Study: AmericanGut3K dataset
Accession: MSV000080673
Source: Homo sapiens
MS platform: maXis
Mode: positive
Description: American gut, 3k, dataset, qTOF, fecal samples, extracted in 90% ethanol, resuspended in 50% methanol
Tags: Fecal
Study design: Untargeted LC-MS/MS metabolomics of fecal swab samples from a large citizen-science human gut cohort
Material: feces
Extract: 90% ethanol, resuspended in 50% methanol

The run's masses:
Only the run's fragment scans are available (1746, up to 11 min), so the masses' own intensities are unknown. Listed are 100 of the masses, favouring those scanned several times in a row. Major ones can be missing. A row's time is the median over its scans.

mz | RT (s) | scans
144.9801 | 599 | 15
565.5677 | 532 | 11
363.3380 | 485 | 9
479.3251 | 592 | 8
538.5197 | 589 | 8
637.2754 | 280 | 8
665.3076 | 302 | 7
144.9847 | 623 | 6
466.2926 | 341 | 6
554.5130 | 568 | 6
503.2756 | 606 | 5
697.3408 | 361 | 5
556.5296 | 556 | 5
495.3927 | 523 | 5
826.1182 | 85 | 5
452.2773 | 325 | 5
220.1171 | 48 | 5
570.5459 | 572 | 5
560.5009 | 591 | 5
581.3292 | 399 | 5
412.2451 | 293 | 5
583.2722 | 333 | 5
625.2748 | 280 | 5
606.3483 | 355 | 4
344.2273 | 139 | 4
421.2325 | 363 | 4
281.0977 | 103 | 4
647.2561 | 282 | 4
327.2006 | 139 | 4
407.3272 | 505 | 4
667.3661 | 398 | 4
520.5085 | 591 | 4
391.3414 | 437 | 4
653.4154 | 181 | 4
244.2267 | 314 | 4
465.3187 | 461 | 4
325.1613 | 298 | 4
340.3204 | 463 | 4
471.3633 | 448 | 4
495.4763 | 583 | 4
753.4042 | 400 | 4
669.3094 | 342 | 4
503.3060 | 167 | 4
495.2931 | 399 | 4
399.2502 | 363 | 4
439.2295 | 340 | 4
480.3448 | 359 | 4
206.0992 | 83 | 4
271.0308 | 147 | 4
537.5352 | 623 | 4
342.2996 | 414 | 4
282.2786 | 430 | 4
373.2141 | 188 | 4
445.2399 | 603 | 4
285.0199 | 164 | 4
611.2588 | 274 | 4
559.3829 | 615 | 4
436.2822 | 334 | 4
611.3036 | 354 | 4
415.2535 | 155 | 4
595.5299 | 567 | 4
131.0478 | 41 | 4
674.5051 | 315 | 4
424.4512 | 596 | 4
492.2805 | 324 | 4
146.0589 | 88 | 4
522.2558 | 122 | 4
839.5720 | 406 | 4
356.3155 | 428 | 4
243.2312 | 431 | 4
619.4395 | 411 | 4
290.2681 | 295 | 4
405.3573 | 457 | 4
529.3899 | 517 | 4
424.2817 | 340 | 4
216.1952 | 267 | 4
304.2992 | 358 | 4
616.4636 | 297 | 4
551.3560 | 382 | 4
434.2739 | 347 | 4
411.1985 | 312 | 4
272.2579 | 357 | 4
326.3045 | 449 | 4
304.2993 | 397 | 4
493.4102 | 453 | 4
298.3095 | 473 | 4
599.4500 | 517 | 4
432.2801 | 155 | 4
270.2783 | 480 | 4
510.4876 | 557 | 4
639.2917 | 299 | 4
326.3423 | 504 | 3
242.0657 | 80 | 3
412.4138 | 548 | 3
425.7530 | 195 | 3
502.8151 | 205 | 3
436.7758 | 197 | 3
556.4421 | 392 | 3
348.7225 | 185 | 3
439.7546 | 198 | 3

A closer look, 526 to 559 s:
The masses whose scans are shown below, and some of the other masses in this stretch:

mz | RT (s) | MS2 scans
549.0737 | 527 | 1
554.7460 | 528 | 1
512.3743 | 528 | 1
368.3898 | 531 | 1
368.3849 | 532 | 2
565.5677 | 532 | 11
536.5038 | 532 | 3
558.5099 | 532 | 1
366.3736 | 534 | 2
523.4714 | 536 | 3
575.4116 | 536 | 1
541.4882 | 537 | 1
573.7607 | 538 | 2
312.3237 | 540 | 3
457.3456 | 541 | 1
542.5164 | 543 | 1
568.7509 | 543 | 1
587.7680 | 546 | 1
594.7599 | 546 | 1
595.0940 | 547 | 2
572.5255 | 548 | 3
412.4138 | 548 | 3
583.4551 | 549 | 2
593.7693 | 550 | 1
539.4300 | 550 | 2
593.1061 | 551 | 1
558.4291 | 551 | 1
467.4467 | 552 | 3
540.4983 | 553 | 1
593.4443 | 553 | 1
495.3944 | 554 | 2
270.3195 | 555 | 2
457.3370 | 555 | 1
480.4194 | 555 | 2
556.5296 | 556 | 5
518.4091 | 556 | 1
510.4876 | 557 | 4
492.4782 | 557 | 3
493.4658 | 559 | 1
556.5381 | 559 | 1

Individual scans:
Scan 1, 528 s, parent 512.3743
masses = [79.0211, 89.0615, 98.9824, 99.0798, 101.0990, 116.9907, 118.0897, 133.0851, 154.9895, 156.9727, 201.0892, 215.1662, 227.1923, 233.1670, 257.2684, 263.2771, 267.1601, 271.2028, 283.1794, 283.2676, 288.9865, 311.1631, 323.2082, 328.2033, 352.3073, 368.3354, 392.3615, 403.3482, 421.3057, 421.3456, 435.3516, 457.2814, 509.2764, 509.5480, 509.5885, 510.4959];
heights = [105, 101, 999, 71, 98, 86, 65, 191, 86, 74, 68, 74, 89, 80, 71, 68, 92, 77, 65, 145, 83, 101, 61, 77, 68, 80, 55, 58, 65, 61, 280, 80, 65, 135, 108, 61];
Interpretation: Small ions: 133.0851 C6H13O3+, 99.0798 C6H11O+. Possible markers: 133.0851 (polyethylene glycol unit).

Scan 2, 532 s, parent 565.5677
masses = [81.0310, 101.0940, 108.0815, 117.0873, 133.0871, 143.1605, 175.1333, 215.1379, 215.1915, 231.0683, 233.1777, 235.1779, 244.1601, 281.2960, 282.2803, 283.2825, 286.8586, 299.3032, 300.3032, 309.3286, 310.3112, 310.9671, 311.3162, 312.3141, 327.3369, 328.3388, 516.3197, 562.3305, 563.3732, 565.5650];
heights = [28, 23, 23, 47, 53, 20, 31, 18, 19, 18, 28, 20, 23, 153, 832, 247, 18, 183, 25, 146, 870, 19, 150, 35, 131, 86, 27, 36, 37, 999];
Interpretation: Ion formula C36H73N2O2+; adduct and structure open. A better scan would help confirm this.

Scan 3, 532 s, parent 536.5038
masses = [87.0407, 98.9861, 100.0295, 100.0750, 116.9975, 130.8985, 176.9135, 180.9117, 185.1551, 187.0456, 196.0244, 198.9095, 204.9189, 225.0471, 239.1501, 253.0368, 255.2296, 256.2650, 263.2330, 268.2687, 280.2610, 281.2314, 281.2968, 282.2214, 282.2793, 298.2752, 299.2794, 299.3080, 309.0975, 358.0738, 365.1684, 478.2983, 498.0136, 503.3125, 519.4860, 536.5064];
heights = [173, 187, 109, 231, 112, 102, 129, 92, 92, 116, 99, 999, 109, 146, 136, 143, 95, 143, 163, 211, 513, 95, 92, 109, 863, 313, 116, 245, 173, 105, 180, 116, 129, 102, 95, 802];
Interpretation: Small ions: 100.0750 C5H10NO+.

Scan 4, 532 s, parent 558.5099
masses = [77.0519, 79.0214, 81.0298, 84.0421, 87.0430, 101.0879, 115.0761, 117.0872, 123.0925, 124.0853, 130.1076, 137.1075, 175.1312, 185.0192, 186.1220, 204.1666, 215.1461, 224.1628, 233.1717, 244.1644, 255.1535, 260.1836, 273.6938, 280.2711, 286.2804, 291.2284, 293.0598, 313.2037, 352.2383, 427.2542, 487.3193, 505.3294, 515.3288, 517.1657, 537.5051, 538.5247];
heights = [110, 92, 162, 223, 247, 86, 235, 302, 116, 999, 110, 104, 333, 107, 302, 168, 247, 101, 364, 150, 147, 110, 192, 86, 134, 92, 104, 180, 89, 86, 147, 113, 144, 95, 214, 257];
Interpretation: Small ions: 124.0853 C6H10N3+, 87.0430 C4H7O2+.

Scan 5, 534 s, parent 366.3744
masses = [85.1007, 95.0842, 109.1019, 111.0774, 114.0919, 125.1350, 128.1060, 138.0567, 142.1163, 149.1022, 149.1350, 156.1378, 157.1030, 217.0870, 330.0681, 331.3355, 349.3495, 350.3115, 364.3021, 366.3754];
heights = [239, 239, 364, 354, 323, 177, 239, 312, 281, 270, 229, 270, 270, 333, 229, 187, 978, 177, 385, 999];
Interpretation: Mass differences fit H2O + NH3 to 331.3355. Small ions: 128.1060 C7H14NO+, 95.0842 C7H11+, 85.1007 C6H13+.

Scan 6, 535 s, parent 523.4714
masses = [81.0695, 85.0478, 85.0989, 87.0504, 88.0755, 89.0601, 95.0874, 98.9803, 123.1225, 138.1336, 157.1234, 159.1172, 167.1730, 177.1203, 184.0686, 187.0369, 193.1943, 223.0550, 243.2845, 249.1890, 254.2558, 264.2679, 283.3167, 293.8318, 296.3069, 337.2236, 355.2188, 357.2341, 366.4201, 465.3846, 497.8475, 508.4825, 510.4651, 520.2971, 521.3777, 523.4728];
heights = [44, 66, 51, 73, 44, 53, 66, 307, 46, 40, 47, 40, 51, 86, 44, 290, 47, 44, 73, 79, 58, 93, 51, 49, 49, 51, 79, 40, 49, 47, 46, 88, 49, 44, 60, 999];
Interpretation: Small ions: 88.0755 C4H10NO+, 81.0695 C6H9+.

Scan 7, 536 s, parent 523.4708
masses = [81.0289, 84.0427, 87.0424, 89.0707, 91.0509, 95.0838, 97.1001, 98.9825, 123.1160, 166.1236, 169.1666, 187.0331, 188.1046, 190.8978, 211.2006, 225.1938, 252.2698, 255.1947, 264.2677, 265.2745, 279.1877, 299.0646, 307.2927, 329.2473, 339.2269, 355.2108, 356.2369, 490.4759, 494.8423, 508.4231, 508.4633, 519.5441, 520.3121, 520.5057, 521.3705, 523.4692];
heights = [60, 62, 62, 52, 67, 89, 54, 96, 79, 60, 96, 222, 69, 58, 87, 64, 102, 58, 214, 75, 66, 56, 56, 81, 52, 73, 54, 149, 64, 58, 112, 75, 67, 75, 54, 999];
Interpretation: Small ions: 123.1160 C9H15+, 97.1001 C7H13+, 89.0707 C3H9N2O+.

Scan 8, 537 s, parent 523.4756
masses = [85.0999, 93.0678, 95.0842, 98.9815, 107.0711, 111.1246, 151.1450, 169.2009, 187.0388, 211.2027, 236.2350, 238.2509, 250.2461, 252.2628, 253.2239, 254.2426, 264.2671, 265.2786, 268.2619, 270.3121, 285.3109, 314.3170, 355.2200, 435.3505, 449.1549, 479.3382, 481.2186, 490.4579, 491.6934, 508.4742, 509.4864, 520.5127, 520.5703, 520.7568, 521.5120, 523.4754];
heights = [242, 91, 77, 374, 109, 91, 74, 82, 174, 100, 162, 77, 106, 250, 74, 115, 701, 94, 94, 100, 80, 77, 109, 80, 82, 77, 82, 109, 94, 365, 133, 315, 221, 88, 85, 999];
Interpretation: Small ions: 95.0842 C7H11+, 85.0999 C6H13+.

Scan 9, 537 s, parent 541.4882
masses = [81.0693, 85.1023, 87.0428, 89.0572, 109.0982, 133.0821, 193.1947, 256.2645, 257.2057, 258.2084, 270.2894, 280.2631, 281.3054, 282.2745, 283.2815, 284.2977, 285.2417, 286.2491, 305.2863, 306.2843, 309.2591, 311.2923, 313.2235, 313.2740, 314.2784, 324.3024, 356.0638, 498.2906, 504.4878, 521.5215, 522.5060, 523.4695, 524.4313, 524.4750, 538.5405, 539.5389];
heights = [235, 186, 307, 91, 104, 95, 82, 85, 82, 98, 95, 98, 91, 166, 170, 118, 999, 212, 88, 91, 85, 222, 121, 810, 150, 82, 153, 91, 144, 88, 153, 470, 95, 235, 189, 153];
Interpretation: Small ions: 87.0428 C4H7O2+, 81.0693 C6H9+.

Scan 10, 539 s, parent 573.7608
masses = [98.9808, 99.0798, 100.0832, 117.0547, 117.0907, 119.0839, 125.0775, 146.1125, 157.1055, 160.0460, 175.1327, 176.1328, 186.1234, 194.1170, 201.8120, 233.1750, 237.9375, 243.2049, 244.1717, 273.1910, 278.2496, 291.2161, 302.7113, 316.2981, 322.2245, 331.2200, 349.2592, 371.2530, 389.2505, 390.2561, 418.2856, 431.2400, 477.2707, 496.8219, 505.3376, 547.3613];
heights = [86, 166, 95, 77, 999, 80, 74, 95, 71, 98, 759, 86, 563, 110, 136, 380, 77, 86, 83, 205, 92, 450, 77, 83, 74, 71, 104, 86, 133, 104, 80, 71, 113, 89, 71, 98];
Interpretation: Small ions: 117.0907 C6H13O2+, 99.0798 C6H11O+.

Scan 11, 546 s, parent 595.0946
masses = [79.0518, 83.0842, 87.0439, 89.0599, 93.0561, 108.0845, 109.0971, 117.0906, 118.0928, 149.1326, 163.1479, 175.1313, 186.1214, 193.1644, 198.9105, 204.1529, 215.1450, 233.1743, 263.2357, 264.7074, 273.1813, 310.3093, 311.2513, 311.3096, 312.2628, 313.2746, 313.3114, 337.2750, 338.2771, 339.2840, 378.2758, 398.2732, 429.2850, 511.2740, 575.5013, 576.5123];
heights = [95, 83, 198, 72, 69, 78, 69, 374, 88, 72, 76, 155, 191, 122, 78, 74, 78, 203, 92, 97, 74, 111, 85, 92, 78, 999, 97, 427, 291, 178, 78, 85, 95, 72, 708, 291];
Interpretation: Small ions: 117.0906 C6H13O2+, 87.0439 C4H7O2+, 83.0842 C6H11+.

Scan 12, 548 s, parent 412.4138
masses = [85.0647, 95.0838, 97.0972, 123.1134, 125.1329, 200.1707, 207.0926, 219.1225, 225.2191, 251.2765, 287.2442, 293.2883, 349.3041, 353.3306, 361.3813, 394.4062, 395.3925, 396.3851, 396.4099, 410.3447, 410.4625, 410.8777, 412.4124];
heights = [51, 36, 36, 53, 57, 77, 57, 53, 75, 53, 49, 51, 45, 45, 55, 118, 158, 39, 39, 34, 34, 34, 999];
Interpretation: Best ion formula, uncertain: C26H54NO2+.

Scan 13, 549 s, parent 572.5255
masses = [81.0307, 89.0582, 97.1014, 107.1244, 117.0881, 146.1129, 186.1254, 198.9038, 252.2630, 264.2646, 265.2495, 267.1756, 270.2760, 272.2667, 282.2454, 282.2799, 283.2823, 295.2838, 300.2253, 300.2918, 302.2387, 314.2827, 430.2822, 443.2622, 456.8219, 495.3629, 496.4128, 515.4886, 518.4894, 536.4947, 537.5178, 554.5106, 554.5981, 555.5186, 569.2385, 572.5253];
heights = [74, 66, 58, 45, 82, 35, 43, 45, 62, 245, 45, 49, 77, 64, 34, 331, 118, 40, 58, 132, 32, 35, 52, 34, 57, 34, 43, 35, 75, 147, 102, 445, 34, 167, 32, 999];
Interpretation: Mass differences fit H2O to 554.5106, 3 H2O to 518.4894.

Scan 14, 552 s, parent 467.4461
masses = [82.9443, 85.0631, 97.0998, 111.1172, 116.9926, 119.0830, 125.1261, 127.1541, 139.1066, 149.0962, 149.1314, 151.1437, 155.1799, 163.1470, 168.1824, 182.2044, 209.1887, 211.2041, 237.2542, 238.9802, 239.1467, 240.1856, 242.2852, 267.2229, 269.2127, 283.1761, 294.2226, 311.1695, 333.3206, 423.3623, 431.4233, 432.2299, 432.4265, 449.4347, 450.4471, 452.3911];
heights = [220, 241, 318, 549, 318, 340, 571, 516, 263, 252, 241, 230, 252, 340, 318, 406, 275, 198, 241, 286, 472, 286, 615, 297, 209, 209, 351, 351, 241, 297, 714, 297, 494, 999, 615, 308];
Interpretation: Best ion formula, uncertain: C30H59O3+. A better scan would help confirm this.

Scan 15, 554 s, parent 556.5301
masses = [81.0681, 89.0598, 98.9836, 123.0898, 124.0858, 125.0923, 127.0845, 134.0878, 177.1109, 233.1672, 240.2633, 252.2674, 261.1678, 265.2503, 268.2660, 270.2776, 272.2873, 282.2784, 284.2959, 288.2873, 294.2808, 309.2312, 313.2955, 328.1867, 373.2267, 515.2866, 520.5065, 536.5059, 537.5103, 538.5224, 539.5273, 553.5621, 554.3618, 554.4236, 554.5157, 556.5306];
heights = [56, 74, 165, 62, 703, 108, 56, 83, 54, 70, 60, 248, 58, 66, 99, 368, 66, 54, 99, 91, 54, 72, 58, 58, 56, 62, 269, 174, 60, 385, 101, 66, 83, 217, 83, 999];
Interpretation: Mass differences fit 2 H2O to 520.5065. Small ions: 124.0858 C6H10N3+.

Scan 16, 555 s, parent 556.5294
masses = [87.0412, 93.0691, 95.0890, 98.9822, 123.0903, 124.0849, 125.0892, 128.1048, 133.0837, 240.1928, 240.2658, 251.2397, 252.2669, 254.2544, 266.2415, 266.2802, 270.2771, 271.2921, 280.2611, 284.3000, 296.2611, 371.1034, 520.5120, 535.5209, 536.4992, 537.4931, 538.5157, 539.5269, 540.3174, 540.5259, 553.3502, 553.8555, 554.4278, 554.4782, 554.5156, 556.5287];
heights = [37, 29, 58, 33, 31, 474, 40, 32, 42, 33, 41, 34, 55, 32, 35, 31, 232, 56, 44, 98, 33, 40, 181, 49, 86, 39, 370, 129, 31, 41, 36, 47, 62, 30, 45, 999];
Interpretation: Ion C34H70NO4+, likely [M+H]+ of C34H69NO4; structure open.

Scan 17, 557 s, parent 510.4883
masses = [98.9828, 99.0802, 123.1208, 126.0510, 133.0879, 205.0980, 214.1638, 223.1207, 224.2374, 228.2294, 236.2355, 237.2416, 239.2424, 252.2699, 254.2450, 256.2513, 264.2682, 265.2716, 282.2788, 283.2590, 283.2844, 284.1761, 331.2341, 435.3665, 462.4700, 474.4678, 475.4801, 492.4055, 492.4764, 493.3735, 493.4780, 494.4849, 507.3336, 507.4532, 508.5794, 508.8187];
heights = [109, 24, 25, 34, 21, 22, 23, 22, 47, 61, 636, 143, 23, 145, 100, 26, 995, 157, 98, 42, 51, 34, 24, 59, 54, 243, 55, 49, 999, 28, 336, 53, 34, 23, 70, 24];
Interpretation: Fragments are those of a ceramide. Mass fits Cer 32:1;O2, C32H63NO3, as [M+H]+.
Peaks:
- m/z 228.2294 C14H30NO+
- m/z 236.2355 C16H30N+
- m/z 254.2450 C16H32NO+

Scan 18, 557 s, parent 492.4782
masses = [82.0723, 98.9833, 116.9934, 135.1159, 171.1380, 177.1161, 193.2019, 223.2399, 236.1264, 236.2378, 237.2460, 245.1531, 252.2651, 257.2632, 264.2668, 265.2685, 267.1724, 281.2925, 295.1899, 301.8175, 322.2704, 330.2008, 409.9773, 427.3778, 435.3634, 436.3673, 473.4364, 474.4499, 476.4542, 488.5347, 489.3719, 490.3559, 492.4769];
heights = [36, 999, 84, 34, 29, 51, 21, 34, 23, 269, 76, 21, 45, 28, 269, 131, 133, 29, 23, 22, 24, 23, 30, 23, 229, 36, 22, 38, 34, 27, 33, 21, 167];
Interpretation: Elutes with scan 17, and the two masses fit one molecule, C32H63NO3, as [M+H]+ there and [M+H-H2O]+ here. The ion is then C32H62NO2+.

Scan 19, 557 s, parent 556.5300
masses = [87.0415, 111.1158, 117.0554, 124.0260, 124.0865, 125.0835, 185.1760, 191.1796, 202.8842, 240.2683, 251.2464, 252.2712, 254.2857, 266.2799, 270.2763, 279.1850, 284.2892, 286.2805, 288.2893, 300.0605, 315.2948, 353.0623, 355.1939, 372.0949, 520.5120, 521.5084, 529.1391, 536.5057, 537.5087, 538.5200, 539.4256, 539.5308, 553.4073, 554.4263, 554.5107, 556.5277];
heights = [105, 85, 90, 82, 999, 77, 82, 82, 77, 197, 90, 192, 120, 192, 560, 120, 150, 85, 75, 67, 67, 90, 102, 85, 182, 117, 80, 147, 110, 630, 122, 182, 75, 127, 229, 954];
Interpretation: Ion C34H70NO4+, likely [M+H]+ of C34H69NO4; structure open.

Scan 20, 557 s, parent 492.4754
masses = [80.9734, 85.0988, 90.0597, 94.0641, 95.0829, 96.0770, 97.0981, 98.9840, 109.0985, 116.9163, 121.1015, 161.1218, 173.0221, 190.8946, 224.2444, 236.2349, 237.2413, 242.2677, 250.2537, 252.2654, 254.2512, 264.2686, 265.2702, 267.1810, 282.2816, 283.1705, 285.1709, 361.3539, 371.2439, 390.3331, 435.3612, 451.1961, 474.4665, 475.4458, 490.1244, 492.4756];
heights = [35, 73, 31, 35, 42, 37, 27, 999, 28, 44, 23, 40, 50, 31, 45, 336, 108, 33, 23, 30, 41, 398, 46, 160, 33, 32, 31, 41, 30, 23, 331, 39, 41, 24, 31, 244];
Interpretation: Elutes with scan 17, and together they fit one molecule, C32H63NO3, as [M+H]+ there and [M+H-H2O]+ here. The ion is then C32H62NO2+.

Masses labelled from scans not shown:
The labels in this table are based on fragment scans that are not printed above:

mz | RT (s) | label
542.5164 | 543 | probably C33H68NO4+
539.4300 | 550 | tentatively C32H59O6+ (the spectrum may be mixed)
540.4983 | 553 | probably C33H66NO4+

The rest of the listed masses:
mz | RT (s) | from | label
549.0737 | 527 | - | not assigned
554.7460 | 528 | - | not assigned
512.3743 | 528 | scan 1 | not assigned
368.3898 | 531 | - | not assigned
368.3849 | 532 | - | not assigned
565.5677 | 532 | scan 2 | probably C36H73N2O2+
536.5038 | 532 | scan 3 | not assigned
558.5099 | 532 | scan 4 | not assigned
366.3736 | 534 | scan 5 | not assigned
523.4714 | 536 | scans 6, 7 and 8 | not assigned
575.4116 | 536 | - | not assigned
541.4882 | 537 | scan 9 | not assigned
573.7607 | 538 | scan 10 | not assigned
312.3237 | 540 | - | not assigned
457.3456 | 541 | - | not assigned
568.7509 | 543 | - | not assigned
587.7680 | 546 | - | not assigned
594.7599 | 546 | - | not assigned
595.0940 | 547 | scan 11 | not assigned
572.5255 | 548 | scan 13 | not assigned
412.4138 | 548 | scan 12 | tentatively C26H54NO2+
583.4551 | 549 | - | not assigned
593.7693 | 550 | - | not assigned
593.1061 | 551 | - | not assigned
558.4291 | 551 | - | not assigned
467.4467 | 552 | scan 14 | tentatively C30H59O3+
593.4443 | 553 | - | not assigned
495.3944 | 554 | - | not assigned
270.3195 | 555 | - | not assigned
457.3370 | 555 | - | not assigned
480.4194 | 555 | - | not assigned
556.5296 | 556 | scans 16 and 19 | probably C34H69NO4 [M+H]+
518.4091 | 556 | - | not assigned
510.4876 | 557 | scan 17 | Cer 32:1;O2, C32H63NO3 [M+H]+
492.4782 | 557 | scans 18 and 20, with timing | probably [M+H-H2O]+ of the molecule that gives 510.4876 (Cer 32:1;O2)
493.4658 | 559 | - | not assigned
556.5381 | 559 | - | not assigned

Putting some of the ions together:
- At 557 s, 2 masses probably come from one molecule, Cer 32:1;O2 (C32H63NO3): 510.4876 [M+H]+ and 492.4782 [M+H-H2O]+.